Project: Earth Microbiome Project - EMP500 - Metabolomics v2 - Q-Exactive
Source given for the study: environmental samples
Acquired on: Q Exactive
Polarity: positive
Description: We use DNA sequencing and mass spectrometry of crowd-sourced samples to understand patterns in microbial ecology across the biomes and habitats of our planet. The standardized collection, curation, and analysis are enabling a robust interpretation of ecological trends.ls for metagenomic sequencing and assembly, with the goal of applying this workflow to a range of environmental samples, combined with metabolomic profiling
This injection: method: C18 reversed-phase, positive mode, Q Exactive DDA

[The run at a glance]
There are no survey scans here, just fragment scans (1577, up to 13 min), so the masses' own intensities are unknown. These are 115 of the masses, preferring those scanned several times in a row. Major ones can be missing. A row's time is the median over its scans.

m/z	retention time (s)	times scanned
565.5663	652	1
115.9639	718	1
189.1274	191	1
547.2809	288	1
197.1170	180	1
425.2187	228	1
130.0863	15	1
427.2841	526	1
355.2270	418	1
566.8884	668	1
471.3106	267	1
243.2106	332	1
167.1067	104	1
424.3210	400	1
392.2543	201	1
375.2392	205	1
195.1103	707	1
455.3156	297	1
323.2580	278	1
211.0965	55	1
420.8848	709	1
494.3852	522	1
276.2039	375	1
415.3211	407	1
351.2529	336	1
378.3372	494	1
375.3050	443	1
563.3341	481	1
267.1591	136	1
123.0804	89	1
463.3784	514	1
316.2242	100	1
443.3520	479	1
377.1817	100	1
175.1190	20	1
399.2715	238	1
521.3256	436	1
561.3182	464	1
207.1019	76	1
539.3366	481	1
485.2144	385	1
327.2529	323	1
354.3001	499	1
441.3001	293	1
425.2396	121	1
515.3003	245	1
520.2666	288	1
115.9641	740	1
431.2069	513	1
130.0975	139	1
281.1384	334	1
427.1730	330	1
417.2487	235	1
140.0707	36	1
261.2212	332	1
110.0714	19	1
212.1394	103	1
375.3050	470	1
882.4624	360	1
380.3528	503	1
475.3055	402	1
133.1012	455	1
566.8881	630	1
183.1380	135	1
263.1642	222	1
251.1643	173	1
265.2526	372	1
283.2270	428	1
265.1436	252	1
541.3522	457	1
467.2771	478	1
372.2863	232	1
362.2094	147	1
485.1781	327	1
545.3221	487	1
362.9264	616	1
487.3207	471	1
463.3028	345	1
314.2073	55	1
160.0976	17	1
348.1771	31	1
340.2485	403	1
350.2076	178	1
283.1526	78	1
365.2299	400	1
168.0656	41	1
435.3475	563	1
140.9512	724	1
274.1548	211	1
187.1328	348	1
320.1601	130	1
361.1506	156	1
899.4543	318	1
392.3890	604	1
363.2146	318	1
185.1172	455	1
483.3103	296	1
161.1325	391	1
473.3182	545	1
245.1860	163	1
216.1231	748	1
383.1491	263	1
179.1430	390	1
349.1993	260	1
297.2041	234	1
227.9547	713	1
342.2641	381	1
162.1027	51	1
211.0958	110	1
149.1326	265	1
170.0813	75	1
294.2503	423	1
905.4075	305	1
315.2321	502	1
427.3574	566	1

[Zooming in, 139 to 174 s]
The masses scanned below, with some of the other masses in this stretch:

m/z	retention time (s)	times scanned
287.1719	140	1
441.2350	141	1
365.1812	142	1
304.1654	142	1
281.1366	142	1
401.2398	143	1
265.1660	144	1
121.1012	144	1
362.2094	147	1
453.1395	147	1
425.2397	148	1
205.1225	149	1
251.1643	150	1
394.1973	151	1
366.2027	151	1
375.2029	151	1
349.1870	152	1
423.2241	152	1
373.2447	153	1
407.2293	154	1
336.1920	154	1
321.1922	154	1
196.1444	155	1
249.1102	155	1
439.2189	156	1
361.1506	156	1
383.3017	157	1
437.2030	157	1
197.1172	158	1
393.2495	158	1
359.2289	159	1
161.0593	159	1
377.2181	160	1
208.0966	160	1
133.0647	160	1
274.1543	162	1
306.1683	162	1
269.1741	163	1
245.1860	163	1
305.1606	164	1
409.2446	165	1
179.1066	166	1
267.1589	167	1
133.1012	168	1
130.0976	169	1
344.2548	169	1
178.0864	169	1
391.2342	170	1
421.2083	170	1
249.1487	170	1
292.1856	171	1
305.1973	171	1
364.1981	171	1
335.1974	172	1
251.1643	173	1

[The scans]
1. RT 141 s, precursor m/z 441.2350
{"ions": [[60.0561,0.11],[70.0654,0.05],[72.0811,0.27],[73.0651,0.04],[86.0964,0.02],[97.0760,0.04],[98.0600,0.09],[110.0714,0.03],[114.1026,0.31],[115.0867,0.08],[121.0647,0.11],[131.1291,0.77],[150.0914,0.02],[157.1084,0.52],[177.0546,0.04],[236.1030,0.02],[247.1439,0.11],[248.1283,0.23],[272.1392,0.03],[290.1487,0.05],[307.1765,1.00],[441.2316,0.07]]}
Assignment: Best ion formula, uncertain: C20H33N4O7+. Another ion of the same compound would help confirm this. (p = 0.79).
Fragment ions: 70.0654 C4H8N+; 72.0811 C4H10N+; 97.0760 C5H9N2+; 98.0600 C5H8NO+; 114.1026 C5H12N3+; 115.0867 C5H11N2O+; 121.0647 C8H9O+; 131.1291 C5H15N4+; 157.1084 C6H13N4O+; 247.1439 C14H19N2O2+; 248.1283 C14H18NO3+; 307.1765 C15H23N4O3+; 441.2316 precursor

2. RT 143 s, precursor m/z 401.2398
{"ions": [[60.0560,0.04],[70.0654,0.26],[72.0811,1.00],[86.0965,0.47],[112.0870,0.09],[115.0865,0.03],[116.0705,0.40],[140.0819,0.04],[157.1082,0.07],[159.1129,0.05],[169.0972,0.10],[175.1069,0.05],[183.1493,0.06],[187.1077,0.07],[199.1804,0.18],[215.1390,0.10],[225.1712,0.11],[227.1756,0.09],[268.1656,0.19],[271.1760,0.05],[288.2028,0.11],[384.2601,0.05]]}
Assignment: Ion C18H33N4O6+, likely [M+H]+ of C18H32N4O6; structure open. (p = 0.80).
Structure candidates, most likely first: CC(C)C(N)C(=O)NC(CO)C(=O)NC(C(=O)N1CCCC1C(=O)O)C(C)C as [M+H]+ (in silico), p=9%; CCCC(NC(=O)C(CO)NC(=O)C(N)C(C)C)C(=O)N1CCCC1C(=O)O as [M+H]+ (in silico), p=6%; CCCNC(=O)C1OC1C(=O)NC(C(=O)N1CCCC1C(=O)O)C(C)CC as [M+NH4]+, p=4%; not listed, p=81%
Fragment ions: 70.0654 C4H8N+; 72.0811 C4H10N+; 86.0965 C5H12N+; 112.0870 C5H10N3+; 116.0705 C5H10NO2+; 157.1082 C6H13N4O+; 159.1129 C7H15N2O2+; 169.0972 C8H13N2O2+; 175.1069 C7H15N2O3+; 183.1493 C10H19N2O+; 187.1077 C8H15N2O3+; 199.1804 C11H23N2O+; 215.1390 C10H19N2O3+; 225.1712 C11H21N4O+; 227.1756 C12H23N2O2+; 268.1656 C13H22N3O3+; 271.1760 C12H23N4O3+

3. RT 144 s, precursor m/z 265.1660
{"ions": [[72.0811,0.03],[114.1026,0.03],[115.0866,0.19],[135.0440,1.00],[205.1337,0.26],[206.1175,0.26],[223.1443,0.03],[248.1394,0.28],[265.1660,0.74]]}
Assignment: Ion C13H21N4O2+, likely [M+H]+ of C13H20N4O2; structure open. (p = 0.97). Class: Benzene and substituted derivatives.
Fragment ions: 115.0866 C5H11N2O+; 135.0440 C8H7O2+; 205.1337 C12H17N2O+ loss of CH4N2O; 206.1175 C12H16NO2+ loss of CH5N3; 248.1394 C13H18N3O2+ loss of NH3; 265.1660 precursor

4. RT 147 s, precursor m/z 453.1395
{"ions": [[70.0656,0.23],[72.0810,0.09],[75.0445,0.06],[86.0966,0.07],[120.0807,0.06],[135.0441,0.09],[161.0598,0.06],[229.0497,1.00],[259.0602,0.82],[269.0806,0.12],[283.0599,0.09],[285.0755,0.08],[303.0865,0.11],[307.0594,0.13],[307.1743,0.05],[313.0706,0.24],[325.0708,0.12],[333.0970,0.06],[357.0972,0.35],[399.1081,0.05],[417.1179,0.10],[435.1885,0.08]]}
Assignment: Mass differences fit 2 H2O to 417.1179. By mass alone: 120.0807 C8H10N+, 86.0966 C5H12N+, 75.0445 C3H7O2+, 72.0810 C4H10N+, 70.0656 C4H8N+.

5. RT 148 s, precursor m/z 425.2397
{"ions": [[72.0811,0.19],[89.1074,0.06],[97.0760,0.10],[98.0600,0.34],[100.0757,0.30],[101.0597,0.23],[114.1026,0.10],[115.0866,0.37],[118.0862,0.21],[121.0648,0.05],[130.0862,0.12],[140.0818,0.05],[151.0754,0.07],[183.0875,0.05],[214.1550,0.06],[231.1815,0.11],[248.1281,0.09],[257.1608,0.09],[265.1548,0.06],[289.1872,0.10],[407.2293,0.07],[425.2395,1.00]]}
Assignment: Ion C20H33N4O6+, likely [M+H]+ of C20H32N4O6; structure open. (p = 0.91).
Fragment ions: 72.0811 C4H10N+; 89.1074 C4H13N2+; 97.0760 C5H9N2+; 98.0600 C5H8NO+; 100.0757 C5H10NO+; 101.0597 C5H9O2+; 114.1026 C5H12N3+; 115.0866 C5H11N2O+; 118.0862 C5H12NO2+; 121.0648 C8H9O+; 130.0862 C6H12NO2+; 140.0818 C6H10N3O+; 151.0754 C9H11O2+; 183.0875 C7H11N4O2+; 214.1550 C10H20N3O2+; 231.1815 C10H23N4O2+; 248.1281 C14H18NO3+; 257.1608 C11H21N4O3+; 265.1548 C14H21N2O3+; 289.1872 C12H25N4O4+; 407.2293 C20H31N4O5+ loss of H2O; 425.2395 precursor

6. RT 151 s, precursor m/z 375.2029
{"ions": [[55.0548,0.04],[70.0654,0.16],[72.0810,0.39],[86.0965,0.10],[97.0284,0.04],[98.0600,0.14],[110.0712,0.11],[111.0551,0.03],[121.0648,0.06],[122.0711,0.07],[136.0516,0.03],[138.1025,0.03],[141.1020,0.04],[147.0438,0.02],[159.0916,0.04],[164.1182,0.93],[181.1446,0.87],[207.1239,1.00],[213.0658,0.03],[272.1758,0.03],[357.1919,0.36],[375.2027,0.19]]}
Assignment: Ion C19H27N4O4+, likely [M+H]+ of C19H26N4O4; structure open. (p = 0.90).
Structure candidates for C19H26N4O4 [M+H]+, most likely first: COc1ccc(C(O)C(O)C(=O)NCCCCNc2nccc(C)n2)cc1 (in silico), p=10%; not listed, p=90%
Fragment ions: 55.0548 C4H7+; 70.0654 C4H8N+; 72.0810 C4H10N+; 86.0965 C5H12N+; 97.0284 C5H5O2+; 98.0600 C5H8NO+; 110.0712 C5H8N3+; 121.0648 C8H9O+; 122.0711 C6H8N3+; 141.1020 C7H13N2O+; 164.1182 C9H14N3+; 181.1446 C9H17N4+; 207.1239 C10H15N4O+; 357.1919 C19H25N4O3+ loss of H2O; 375.2027 precursor

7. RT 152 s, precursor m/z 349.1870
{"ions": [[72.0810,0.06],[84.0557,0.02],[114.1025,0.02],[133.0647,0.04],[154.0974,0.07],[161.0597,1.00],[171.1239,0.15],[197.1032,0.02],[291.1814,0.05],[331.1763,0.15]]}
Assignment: Ion C17H25N4O4+, likely [M+H]+ of C17H24N4O4; structure open. (p = 0.83). Class: Cinnamic acids and derivatives.
Fragment ions: 72.0810 C4H10N+; 154.0974 C7H12N3O+; 161.0597 C10H9O2+; 171.1239 C7H15N4O+; 291.1814 C15H23N4O2+ loss of C2H2O2; 331.1763 C17H23N4O3+ loss of H2O

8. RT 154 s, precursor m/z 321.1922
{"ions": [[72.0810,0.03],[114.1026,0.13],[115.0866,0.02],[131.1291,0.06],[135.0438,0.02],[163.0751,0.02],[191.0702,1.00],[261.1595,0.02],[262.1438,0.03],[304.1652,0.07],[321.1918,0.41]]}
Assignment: Level 3: related to the [M+H]+ ion of Coumaroyl agmatine, NC(N)=NCCCCNC(=O)C=Cc1ccc(O)cc1, with +C2H4O (+44.0262 Da). 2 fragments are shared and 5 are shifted. Likely C16H24N4O3, observed as [M+H]+. The formula is firmer than the structure.
Fragment ions: 72.0810 C4H10N+; 114.1026 C5H12N3+; 115.0866 C5H11N2O+; 131.1291 C5H15N4+; 163.0751 C10H11O2+; 191.0702 C11H11O3+; 261.1595 C15H21N2O2+ loss of CH4N2O; 262.1438 C15H20NO3+ loss of CH5N3; 304.1652 C16H22N3O3+ loss of NH3; 321.1918 precursor

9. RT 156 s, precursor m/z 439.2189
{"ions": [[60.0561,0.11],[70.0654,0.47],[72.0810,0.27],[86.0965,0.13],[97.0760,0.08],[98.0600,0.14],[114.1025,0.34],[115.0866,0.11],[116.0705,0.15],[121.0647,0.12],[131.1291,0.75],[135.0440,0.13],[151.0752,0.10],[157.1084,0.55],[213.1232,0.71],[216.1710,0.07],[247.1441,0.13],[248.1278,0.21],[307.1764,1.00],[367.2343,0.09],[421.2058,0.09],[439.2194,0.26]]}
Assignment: Best ion formula, uncertain: C20H31N4O7+. (p = 0.55).
Fragment ions: 70.0654 C4H8N+; 72.0810 C4H10N+; 86.0965 C5H12N+; 97.0760 C5H9N2+; 98.0600 C5H8NO+; 114.1025 C5H12N3+; 115.0866 C5H11N2O+; 116.0705 C5H10NO2+; 121.0647 C8H9O+; 131.1291 C5H15N4+; 135.0440 C8H7O2+; 151.0752 C9H11O2+; 157.1084 C6H13N4O+; 213.1232 C10H17N2O3+; 216.1710 C10H22N3O2+; 247.1441 C14H19N2O2+; 248.1278 C14H18NO3+; 307.1764 C15H23N4O3+; 367.2343 C18H31N4O4+ loss of C2O3; 439.2194 precursor

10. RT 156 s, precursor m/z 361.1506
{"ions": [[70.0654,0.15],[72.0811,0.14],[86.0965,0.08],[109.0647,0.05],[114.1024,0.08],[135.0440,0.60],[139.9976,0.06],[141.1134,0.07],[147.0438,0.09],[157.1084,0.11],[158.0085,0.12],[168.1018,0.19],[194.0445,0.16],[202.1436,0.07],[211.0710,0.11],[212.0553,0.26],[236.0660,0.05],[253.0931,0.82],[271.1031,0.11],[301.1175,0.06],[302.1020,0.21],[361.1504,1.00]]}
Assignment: Ion C17H21N4O5+, likely [M+H]+ of C17H20N4O5; structure open. (p = 0.96).
Fragment ions: 70.0654 C4H8N+; 72.0811 C4H10N+; 86.0965 C5H12N+; 109.0647 C7H9O+; 114.1024 C5H12N3+; 135.0440 C8H7O2+; 141.1134 C6H13N4+; 147.0438 C9H7O2+; 157.1084 C6H13N4O+; 158.0085 C5H4NO5+; 168.1018 C9H14NO2+; 194.0445 C9H8NO4+; 211.0710 C9H11N2O4+; 212.0553 C9H10NO5+; 236.0660 C10H10N3O4+; 253.0931 C10H13N4O4+; 271.1031 C10H15N4O5+ loss of C7H6; 301.1175 C16H17N2O4+ loss of CH4N2O; 302.1020 C16H16NO5+ loss of CH5N3; 361.1504 precursor

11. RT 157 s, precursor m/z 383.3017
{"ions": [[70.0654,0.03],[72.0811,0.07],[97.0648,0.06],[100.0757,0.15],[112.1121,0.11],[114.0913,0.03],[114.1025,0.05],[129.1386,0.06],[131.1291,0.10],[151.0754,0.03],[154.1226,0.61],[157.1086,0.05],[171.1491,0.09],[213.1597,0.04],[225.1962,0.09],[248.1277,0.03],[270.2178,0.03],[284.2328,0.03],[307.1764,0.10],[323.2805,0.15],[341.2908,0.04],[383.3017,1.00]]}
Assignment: Ion C20H39N4O3+, likely [M+H]+ of C20H38N4O3; structure open. (p = 0.96).
Fragment ions: 70.0654 C4H8N+; 72.0811 C4H10N+; 97.0648 C6H9O+; 100.0757 C5H10NO+; 112.1121 C7H14N+; 114.0913 C6H12NO+; 114.1025 C5H12N3+; 129.1386 C7H17N2+; 131.1291 C5H15N4+; 151.0754 C9H11O2+; 154.1226 C9H16NO+; 157.1086 C6H13N4O+; 171.1491 C9H19N2O+; 213.1597 C11H21N2O2+; 225.1962 C13H25N2O+; 270.2178 C14H28N3O2+; 284.2328 C15H30N3O2+ loss of C5H9NO; 323.2805 C18H35N4O+ loss of C2H4O2; 341.2908 C18H37N4O2+ loss of C2H2O; 383.3017 precursor

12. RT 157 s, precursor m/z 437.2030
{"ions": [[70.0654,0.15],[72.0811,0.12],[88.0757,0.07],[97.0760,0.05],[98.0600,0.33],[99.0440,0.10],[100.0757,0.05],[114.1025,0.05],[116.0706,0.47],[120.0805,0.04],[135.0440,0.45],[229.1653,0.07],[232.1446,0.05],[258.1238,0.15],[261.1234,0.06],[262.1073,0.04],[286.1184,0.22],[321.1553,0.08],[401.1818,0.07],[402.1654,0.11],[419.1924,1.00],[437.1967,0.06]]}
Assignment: Ion C20H29N4O7+, likely [M+H]+ of C20H28N4O7; structure open. (p = 0.93).
Fragment ions: 70.0654 C4H8N+; 72.0811 C4H10N+; 88.0757 C4H10NO+; 97.0760 C5H9N2+; 98.0600 C5H8NO+; 99.0440 C5H7O2+; 100.0757 C5H10NO+; 114.1025 C5H12N3+; 116.0706 C5H10NO2+; 135.0440 C8H7O2+; 229.1653 C10H21N4O2+; 232.1446 C13H18N3O+; 258.1238 C14H16N3O2+; 261.1234 C14H17N2O3+; 262.1073 C14H16NO4+; 286.1184 C15H16N3O3+; 321.1553 C15H21N4O4+; 401.1818 C20H25N4O5+ loss of 2 H2O; 402.1654 C20H24N3O6+ loss of H2O + NH3; 419.1924 C20H27N4O6+ loss of H2O

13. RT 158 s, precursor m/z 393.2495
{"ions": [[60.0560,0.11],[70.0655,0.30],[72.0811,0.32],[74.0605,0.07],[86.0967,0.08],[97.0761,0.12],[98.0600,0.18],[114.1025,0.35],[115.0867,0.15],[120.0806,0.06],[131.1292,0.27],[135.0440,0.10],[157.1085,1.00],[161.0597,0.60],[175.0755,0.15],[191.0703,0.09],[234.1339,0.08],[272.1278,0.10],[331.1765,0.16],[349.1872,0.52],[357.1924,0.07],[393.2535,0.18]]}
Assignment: Best ion formula, uncertain: C20H33N4O4+. (p = 0.64).
Fragment ions: 70.0655 C4H8N+; 72.0811 C4H10N+; 74.0605 C3H8NO+; 86.0967 C5H12N+; 97.0761 C5H9N2+; 98.0600 C5H8NO+; 114.1025 C5H12N3+; 115.0867 C5H11N2O+; 120.0806 C8H10N+; 131.1292 C5H15N4+; 135.0440 C8H7O2+; 157.1085 C6H13N4O+; 161.0597 C10H9O2+; 175.0755 C11H11O2+; 191.0703 C11H11O3+; 331.1765 C17H23N4O3+; 349.1872 C17H25N4O4+ loss of C3H8; 393.2535 precursor

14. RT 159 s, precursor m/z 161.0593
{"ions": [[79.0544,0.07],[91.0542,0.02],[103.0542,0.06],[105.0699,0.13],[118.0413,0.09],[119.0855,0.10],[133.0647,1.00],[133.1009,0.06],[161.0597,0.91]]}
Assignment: Ion C10H9O2+, likely [M+H-H2O]+ of C10H10O3; structure open. (p = 0.80).
Structure candidates for C10H10O3 [M+H-H2O]+, most likely first: 3-Methoxycinnamic acid, COc1cccc(C=CC(=O)O)c1, p=10%; not listed, p=90%
Fragment ions: 79.0544 C6H7+ loss of C4H2O2; 103.0542 C8H7+ loss of C2H2O2; 105.0699 C8H9+ loss of C2O2; 133.0647 C9H9O+ loss of CO; 161.0597 precursor

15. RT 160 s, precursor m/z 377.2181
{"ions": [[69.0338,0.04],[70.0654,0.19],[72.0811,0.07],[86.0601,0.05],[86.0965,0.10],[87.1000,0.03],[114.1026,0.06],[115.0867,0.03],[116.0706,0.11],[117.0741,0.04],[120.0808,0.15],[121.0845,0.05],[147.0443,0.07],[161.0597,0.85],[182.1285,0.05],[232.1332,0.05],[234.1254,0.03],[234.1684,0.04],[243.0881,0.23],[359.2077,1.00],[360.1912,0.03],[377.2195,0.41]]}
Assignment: The ion is C19H29N4O4+. (p = 0.94).
Structure candidates for C19H28N4O4 [M+H]+, most likely first: COc1ccc(C=CC(=O)NCCCCNC(=O)C(N)CCC(N)=O)cc1 (in silico), p=12%; not listed, p=88%
Fragment ions: 69.0338 C4H5O+; 70.0654 C4H8N+; 72.0811 C4H10N+; 86.0601 C4H8NO+; 86.0965 C5H12N+; 114.1026 C5H12N3+; 116.0706 C5H10NO2+; 120.0808 C8H10N+; 147.0443 C9H7O2+; 161.0597 C10H9O2+; 182.1285 C9H16N3O+; 232.1332 C14H18NO2+; 243.0881 C14H13NO3+•; 359.2077 C19H27N4O3+ loss of H2O; 377.2195 precursor

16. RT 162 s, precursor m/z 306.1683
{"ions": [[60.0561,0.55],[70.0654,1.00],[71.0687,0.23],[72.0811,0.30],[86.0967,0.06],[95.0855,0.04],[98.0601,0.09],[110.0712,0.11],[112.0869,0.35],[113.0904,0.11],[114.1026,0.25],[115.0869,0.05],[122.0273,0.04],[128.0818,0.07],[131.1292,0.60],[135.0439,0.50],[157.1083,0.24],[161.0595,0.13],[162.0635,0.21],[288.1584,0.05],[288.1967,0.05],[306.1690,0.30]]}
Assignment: Best ion formula, uncertain: C15H25NNaO4+. Another ion of the same compound would help confirm this. (p = 0.54).
Fragment ions: 70.0654 C4H8N+; 72.0811 C4H10N+; 86.0967 C5H12N+; 95.0855 C7H11+; 98.0601 C5H8NO+; 135.0439 C8H7O2+; 161.0595 C10H9O2+; 306.1690 precursor

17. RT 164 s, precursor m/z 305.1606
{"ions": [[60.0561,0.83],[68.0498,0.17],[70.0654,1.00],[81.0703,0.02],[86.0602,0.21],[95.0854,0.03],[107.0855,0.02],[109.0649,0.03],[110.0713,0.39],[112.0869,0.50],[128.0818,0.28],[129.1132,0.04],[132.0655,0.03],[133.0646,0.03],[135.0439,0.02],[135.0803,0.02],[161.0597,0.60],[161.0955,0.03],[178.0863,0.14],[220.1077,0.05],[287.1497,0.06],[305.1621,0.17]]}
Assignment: Best ion formula, uncertain: C15H21N4O3+. (p = 0.53).
Fragment ions: 68.0498 C4H6N+; 70.0654 C4H8N+; 86.0602 C4H8NO+; 110.0713 C5H8N3+; 112.0869 C5H10N3+; 128.0818 C5H10N3O+; 161.0597 C10H9O2+; 178.0863 C10H12NO2+; 220.1077 C11H14N3O2+ loss of C4H7NO; 287.1497 C15H19N4O2+ loss of H2O; 305.1621 precursor

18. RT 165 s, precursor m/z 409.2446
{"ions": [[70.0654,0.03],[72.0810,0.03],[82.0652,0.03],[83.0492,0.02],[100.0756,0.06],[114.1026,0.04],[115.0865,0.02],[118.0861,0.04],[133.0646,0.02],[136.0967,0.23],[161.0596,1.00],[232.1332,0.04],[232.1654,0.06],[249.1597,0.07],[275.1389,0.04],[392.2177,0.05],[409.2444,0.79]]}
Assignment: Ion C20H33N4O5+, likely [M+H]+ of C20H32N4O5; structure open. (p = 0.98).
Structure candidates for C20H32N4O5 [M+H]+, most likely first: COc1ccc(C=CC(=O)NCCCCNC(=N)NCC(O)C(C)(O)CO)cc1 (in silico), p=14%; not listed, p=86%
Fragment ions: 100.0756 C5H10NO+; 114.1026 C5H12N3+; 136.0967 C5H14NO3+; 161.0596 C10H9O2+; 232.1654 C10H22N3O3+; 249.1597 C14H21N2O2+; 275.1389 C15H19N2O3+; 392.2177 C20H30N3O5+ loss of NH3; 409.2444 precursor

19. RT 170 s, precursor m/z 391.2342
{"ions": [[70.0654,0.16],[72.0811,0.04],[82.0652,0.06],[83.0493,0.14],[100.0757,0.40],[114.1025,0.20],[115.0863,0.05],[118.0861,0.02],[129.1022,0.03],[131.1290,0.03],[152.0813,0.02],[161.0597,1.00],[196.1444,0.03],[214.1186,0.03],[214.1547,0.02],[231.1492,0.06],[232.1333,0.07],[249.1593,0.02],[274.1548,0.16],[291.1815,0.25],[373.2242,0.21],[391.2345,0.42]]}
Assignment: Ion C20H31N4O4+, likely [M+H]+ of C20H30N4O4; structure open. (p = 0.91).
Structure candidates for C20H30N4O4 [M+H]+, most likely first: COc1ccc(C=CC(=O)NCCCCNC(=N)NCC2OC2(C)CO)cc1 (in silico), p=15%; not listed, p=85%
Fragment ions: 70.0654 C4H8N+; 72.0811 C4H10N+; 82.0652 C5H8N+; 83.0493 C5H7O+; 100.0757 C5H10NO+; 114.1025 C5H12N3+; 115.0863 C5H11N2O+; 161.0597 C10H9O2+; 231.1492 C14H19N2O+; 232.1333 C14H18NO2+; 274.1548 C15H20N3O2+; 291.1815 C15H23N4O2+; 373.2242 C20H29N4O3+ loss of H2O; 391.2345 precursor

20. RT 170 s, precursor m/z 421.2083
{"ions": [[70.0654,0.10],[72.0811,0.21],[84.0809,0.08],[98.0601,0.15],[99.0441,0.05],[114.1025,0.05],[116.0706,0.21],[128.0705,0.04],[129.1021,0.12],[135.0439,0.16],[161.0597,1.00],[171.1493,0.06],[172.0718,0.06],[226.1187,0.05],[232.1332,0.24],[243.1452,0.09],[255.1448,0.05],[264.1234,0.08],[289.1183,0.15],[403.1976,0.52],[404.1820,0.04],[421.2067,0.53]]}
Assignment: Best ion formula, uncertain: C20H29N4O6+. (p = 0.53).
Fragment ions: 70.0654 C4H8N+; 72.0811 C4H10N+; 84.0809 C5H10N+; 98.0601 C5H8NO+; 99.0441 C5H7O2+; 114.1025 C5H12N3+; 116.0706 C5H10NO2+; 128.0705 C6H10NO2+; 129.1021 C6H13N2O+; 135.0439 C8H7O2+; 161.0597 C10H9O2+; 171.1493 C9H19N2O+; 172.0718 C6H10N3O3+; 226.1187 C10H16N3O3+; 232.1332 C14H18NO2+; 243.1452 C10H19N4O3+; 255.1448 C11H19N4O3+; 264.1234 C14H18NO4+; 289.1183 C15H17N2O4+; 403.1976 C20H27N4O5+ loss of H2O; 404.1820 C20H26N3O6+ loss of NH3; 421.2067 precursor

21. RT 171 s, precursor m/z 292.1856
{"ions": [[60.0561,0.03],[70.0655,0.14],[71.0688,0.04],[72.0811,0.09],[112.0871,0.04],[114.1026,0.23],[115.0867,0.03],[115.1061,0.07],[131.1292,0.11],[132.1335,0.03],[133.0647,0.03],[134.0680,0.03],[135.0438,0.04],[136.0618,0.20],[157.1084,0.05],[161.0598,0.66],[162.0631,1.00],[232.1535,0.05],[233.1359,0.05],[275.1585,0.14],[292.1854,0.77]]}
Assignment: Mass differences fit NH3 to 275.1585. By mass alone: 131.1292 C5H15N4+, 114.1026 C5H12N3+, 72.0811 C4H10N+, 70.0655 C4H8N+.

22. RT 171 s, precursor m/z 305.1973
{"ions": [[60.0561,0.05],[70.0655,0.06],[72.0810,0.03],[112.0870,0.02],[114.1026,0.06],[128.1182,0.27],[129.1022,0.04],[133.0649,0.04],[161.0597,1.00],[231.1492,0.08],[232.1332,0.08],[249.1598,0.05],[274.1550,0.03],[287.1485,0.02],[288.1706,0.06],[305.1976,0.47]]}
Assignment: Best ion formula, uncertain: C16H25N4O2+. (p = 0.77).
Fragment ions: 70.0655 C4H8N+; 114.1026 C5H12N3+; 128.1182 C6H14N3+; 161.0597 C10H9O2+; 231.1492 C14H19N2O+ loss of C2H6N2O; 232.1332 C14H18NO2+ loss of C2H7N3; 249.1598 C14H21N2O2+ loss of C2H4N2; 288.1706 C16H22N3O2+ loss of NH3; 305.1976 precursor

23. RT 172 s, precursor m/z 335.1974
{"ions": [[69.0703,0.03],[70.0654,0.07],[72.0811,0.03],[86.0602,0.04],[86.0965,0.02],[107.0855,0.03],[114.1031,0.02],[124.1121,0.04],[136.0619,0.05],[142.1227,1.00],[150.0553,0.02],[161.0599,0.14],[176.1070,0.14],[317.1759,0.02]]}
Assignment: Ion C18H27N2O4+, likely [M+H]+ of C18H26N2O4; structure open. (p = 0.77).
Fragment ions: 70.0654 C4H8N+; 86.0602 C4H8NO+; 142.1227 C8H16NO+; 161.0599 C10H9O2+; 176.1070 C11H14NO+

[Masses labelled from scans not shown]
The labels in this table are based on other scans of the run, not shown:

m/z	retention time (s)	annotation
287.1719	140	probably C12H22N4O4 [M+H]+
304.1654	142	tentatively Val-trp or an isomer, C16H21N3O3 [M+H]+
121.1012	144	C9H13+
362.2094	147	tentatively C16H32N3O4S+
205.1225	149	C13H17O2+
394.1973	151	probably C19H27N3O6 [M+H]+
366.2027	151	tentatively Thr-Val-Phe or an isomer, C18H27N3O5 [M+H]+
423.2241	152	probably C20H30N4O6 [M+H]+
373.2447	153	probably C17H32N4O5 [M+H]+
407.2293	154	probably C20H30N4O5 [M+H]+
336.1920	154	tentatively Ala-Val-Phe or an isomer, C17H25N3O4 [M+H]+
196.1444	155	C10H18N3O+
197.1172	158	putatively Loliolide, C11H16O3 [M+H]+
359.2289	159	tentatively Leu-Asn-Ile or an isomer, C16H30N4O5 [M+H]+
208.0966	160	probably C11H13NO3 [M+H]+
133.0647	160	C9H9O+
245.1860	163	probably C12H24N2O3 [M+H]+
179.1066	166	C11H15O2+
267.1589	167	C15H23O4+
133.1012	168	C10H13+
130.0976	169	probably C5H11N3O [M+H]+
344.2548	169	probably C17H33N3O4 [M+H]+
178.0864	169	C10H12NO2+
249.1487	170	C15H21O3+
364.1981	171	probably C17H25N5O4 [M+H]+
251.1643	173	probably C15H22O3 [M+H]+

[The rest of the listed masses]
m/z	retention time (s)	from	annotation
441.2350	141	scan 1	tentatively C20H33N4O7+
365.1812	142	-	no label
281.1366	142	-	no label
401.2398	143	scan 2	probably C18H32N4O6 [M+H]+
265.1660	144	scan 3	probably C13H20N4O2 [M+H]+
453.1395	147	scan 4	no label
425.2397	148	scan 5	probably C20H32N4O6 [M+H]+
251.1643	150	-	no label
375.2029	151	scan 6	probably C19H26N4O4 [M+H]+
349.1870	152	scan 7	probably C17H24N4O4 [M+H]+
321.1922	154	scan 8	probably C16H24N4O3 [M+H]+
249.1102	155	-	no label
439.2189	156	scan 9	tentatively C20H31N4O7+
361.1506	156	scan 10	probably C17H20N4O5 [M+H]+
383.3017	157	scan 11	probably C20H38N4O3 [M+H]+
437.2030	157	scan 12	probably C20H28N4O7 [M+H]+
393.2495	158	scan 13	tentatively C20H33N4O4+
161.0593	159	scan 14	probably C10H10O3 [M+H-H2O]+
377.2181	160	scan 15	C19H29N4O4+
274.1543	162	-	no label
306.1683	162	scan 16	tentatively C15H25NNaO4+
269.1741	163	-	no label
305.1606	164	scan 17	tentatively C15H21N4O3+
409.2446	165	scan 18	probably C20H32N4O5 [M+H]+
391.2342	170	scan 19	probably C20H30N4O4 [M+H]+
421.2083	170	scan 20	tentatively C20H29N4O6+
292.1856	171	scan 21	no label
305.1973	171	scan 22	tentatively C16H25N4O2+
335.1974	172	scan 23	probably C18H26N2O4 [M+H]+